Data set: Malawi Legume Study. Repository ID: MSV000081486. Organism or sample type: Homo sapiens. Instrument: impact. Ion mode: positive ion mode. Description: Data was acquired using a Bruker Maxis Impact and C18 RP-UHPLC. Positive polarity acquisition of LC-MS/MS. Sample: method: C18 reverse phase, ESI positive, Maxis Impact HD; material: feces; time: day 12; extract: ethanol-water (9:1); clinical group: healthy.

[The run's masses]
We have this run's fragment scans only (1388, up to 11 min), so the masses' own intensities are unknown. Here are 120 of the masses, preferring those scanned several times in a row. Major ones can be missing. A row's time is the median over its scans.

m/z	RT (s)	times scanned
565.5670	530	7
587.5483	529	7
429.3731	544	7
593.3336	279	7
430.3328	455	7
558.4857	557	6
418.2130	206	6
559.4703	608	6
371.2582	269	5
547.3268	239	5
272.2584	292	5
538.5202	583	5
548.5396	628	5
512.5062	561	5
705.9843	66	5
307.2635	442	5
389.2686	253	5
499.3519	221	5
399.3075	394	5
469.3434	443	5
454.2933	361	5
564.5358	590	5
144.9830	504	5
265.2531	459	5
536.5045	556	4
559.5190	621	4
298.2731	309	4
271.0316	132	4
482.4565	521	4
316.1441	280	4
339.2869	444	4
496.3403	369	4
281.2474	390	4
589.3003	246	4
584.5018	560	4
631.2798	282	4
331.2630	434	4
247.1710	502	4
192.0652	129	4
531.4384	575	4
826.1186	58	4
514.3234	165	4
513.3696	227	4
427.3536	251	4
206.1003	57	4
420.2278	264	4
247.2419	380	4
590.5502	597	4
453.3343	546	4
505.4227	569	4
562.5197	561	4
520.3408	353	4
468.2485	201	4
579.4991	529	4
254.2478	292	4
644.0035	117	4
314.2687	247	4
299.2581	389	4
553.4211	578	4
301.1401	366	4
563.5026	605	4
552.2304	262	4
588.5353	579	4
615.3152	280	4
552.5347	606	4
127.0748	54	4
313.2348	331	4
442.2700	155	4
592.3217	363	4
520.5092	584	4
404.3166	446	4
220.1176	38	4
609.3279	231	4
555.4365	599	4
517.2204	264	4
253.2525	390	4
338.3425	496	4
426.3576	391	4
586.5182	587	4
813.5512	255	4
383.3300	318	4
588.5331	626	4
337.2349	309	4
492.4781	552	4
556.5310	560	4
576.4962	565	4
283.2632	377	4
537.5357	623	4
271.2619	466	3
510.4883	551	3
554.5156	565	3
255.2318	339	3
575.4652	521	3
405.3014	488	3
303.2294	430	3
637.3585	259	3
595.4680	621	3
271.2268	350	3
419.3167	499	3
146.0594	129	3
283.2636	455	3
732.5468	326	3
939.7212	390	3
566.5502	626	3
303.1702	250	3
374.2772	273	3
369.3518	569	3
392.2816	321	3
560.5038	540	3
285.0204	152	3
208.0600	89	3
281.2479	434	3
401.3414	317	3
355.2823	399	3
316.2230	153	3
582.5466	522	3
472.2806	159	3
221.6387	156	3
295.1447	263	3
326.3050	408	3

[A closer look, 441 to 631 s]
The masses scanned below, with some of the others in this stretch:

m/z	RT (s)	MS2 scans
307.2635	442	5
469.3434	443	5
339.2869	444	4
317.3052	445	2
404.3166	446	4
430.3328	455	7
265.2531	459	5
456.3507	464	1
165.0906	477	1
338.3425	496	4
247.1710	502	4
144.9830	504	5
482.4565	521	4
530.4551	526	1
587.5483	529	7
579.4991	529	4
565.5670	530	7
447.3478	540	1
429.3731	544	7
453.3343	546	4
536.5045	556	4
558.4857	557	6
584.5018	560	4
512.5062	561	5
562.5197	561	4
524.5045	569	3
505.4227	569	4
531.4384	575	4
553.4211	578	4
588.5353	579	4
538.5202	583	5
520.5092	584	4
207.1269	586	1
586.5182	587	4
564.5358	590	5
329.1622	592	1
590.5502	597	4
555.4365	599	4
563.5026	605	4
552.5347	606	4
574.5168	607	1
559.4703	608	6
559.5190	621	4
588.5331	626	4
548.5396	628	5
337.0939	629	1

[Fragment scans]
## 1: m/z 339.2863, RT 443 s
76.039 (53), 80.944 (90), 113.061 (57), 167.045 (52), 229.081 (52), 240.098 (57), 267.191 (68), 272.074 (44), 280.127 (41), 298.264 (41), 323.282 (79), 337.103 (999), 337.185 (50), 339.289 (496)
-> Best ion formula, uncertain: C19H40NaO3+. Another ion of the same compound would help confirm this. Some main peaks are unassigned, so the spectrum may be mixed.

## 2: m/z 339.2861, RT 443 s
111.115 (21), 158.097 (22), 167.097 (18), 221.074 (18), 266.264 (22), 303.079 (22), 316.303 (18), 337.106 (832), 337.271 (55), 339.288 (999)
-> Best ion formula, uncertain: C19H40NaO3+. Another ion of the same compound would help confirm this.

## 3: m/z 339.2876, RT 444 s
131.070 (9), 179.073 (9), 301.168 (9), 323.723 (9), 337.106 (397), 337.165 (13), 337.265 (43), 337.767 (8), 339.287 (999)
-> Best ion formula, uncertain: C19H40NaO3+. Another ion of the same compound would help confirm this.

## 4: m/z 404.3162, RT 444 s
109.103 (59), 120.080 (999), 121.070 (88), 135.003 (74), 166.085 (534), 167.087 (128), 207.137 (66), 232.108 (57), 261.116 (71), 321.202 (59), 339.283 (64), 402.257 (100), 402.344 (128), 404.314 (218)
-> [M+H]+ of C25H41NO3; probably Phe-C16:0, CCCCCCCCCCCCCCCC(=O)NC(Cc1ccccc1)C(=O)O or a near isomer. Likely class: Carboxylic acids and derivatives.
Chance of each structure for C25H41NO3 [M+H]+: Phe-C16:0, CCCCCCCCCCCCCCCC(=O)NC(Cc1ccccc1)C(=O)O, p=0.45; other, p=0.55
Annotated peaks: 120.080 C8H10N+; 166.085 C9H12NO2+; 207.137 C13H19O2+ (C12H23NO lost); 404.314 C25H42NO3+ precursor

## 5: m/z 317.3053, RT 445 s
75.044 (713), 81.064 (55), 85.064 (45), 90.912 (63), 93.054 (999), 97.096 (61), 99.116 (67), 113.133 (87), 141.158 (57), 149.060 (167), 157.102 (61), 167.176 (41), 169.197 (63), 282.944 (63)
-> Ion C19H41O3+, likely [M+H]+ of C19H40O3; structure open. A better scan would help confirm this.
Annotated peaks: 75.044 C3H7O2+; 85.064 C5H9O+; 93.054 C3H9O3+; 99.116 C7H15+

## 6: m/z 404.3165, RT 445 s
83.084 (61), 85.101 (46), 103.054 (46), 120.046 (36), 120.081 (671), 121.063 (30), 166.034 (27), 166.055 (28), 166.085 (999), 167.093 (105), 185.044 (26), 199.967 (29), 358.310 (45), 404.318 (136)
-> [M+H]+ of C25H41NO3; a weak lead is Phe-C16:0, CCCCCCCCCCCCCCCC(=O)NC(Cc1ccccc1)C(=O)O or something close to it. Likely class: Carboxylic acids and derivatives.
Annotated peaks: 83.084 C6H11+; 85.101 C6H13+; 103.054 C8H7+; 120.081 C8H10N+; 166.085 C9H12NO2+; 167.093 C9H13NO2+•; 358.310 C24H40NO+ (CH2O2 lost); 404.318 C25H42NO3+ precursor

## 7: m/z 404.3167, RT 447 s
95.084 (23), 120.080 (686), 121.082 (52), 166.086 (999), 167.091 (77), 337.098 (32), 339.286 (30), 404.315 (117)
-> Putatively Phe-C16:0 (C25H41NO3, [M+H]+): CCCCCCCCCCCCCCCC(=O)NC(Cc1ccccc1)C(=O)O The spectrum does not separate it from FA 16:0 amide of phenylalanine.
Annotated peaks: 120.080 C8H10N+; 166.086 C9H12NO2+; 404.315 C25H42NO3+ precursor

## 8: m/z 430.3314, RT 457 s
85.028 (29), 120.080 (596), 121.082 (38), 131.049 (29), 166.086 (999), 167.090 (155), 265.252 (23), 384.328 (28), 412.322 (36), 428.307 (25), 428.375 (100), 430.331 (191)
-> Ion C27H44NO3+, likely [M+H]+ of C27H43NO3; structure open.
Annotated peaks: 120.080 C8H10N+; 166.086 C9H12NO2+; 430.331 C27H44NO3+ precursor

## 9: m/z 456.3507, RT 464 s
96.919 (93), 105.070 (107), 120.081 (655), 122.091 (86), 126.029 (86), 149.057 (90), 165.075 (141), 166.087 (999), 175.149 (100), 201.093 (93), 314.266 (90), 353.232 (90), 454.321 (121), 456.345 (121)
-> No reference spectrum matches. No formula scored well. By mass alone: 165.075 C6H13O5+, 120.081 C8H10N+. Often a marker: 120.081 (phenylalanine immonium); isomers are possible.

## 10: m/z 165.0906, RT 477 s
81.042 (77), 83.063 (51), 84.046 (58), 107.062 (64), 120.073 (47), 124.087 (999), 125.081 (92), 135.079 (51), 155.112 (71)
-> Best ion formula, uncertain: C10H13O2+. A better scan would help confirm this.

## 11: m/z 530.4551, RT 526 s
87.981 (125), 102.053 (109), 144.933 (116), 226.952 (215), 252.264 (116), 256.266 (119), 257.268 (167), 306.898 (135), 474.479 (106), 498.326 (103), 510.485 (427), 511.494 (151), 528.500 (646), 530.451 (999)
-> Ion formula C32H61NNaO3+; adduct and structure open. Another ion of the same compound would help confirm this. Some main peaks are unassigned, so the spectrum may be mixed.

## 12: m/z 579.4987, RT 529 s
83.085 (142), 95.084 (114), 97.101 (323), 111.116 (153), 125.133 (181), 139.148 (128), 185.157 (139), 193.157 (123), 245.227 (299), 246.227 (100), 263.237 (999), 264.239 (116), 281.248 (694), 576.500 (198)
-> Ion C36H67O5+, likely [M+H]+ of C36H66O5; structure open. Likely class: Fatty Acyls.
Chance of each structure for C36H66O5 [M+H]+: CCCCCCC(O)CC=CCCCCCCCC(=O)OC(CC=CCCCCCCCC(=O)O)CCCCCC, p=0.22; CCCCCC=CCC(CCCCCCCCC(=O)O)OC(CC=CCCCCC)CCCCCCCCC(=O)O, p=0.05; 10-[(Z)-10-hydroxyoctadec-12-enoyl]oxyoctadec-12-enoic acid, CCCCCC=CCC(O)CCCCCCCCC(=O)OC(CC=CCCCCC)CCCCCCCCC(=O)O, p=0.05; CCCCCCC(CC=CCCCCCCCC(=O)O)OC(CC=CCCCCCCCC(=O)O)CCCCCC, p=0.04; other, p=0.64
Annotated peaks: 83.085 C6H11+; 97.101 C7H13+; 111.116 C8H15+; 125.133 C9H17+; 139.148 C10H19+; 245.227 C18H29+; 263.237 C18H31O+

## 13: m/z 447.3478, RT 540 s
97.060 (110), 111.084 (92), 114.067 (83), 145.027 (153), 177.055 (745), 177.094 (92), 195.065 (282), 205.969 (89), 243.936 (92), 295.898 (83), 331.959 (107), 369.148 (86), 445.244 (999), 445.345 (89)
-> Best ion formula, uncertain: C28H47O4+. A better scan would help confirm this.

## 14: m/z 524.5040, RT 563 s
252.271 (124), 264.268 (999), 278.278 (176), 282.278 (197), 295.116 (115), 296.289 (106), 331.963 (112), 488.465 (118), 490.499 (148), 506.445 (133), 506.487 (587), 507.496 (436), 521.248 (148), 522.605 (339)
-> [M+H]+ of Cer 18:1;O2/15:0, C33H65NO3 (rule-based lipid annotation).
Annotated peaks: 264.268 C18H34N+; 282.278 C18H36NO+

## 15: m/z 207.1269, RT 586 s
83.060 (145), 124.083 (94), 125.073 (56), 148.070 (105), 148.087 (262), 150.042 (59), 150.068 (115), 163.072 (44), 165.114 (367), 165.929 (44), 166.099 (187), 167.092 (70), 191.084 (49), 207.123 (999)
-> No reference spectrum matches. No formula scored well.

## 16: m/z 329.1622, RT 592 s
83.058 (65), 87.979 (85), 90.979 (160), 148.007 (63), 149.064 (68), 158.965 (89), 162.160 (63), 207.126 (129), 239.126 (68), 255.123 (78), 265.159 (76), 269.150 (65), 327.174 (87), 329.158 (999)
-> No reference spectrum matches. No formula scored well. By mass alone: 162.160 C7H20N3O+.

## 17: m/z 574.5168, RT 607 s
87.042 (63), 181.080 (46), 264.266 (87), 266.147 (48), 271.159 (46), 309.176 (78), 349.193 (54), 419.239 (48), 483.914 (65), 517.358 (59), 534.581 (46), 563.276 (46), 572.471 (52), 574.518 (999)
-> Ion formula C35H69NNaO3+; adduct and structure open. Another ion of the same compound would help confirm this.

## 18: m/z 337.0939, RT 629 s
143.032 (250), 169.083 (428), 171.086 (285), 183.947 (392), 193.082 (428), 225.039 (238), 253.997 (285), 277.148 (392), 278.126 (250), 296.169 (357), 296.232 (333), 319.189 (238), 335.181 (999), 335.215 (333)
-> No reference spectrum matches. No formula scored well. By mass alone: 171.086 C6H11N4O2+.

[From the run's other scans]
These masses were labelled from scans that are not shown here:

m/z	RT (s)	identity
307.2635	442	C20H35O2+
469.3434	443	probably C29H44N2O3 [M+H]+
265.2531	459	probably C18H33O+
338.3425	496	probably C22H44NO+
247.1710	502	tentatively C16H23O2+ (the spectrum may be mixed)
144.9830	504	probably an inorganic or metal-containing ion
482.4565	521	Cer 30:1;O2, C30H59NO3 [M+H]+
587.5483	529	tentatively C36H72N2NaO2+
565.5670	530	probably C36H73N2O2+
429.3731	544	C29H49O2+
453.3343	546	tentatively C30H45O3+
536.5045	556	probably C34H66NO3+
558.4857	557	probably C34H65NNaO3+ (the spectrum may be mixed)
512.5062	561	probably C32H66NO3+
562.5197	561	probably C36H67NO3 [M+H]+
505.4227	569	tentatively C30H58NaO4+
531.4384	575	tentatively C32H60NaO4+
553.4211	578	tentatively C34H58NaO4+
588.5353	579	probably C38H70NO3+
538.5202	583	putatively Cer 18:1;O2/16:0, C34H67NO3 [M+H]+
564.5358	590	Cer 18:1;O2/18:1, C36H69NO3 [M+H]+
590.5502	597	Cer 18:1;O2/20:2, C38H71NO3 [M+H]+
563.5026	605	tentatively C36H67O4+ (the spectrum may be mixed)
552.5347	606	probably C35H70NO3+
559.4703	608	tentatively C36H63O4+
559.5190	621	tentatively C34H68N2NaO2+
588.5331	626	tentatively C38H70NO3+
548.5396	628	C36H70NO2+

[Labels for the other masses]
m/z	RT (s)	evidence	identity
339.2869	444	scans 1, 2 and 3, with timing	probably [M+Na]+ of the molecule that gives 317.3052 (C19H40O3)
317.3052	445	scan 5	probably C19H40O3 [M+H]+
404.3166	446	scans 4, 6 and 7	likely Phe-C16:0 or an isomer, C25H41NO3 [M+H]+
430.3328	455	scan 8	probably C27H43NO3 [M+H]+
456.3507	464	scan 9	unknown
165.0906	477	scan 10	tentatively C10H13O2+
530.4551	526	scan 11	probably C32H61NNaO3+ (the spectrum may be mixed)
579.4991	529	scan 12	probably C36H66O5 [M+H]+
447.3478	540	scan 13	tentatively C28H47O4+
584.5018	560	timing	probably [M+Na]+ of the molecule that gives 562.5197 (C36H67NO3)
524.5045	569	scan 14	Cer 18:1;O2/15:0, C33H65NO3 [M+H]+
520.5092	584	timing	probably [M+H-H2O]+ of the molecule that gives 538.5202 (putatively Cer 18:1;O2/16:0)
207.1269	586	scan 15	unknown
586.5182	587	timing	probably [M+Na]+ of the molecule that gives 564.5358 (Cer 18:1;O2/18:1)
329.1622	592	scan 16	unknown
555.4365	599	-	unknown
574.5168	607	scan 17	probably C35H69NNaO3+
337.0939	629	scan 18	unknown

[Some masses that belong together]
- At 445 s, 2 masses probably come from one molecule, C19H40O3: 317.3052 [M+H]+ and 339.2869 [M+Na]+.
- At 561 s, 2 masses probably come from one molecule, C36H67NO3: 562.5197 [M+H]+ and 584.5018 [M+Na]+.
- At 583 s, 2 masses probably come from one molecule, putatively Cer 18:1;O2/16:0 (C34H67NO3): 538.5202 [M+H]+ and 520.5092 [M+H-H2O]+.
- At 590 s, 2 masses probably come from one molecule, Cer 18:1;O2/18:1 (C36H69NO3): 564.5358 [M+H]+ and 586.5182 [M+Na]+.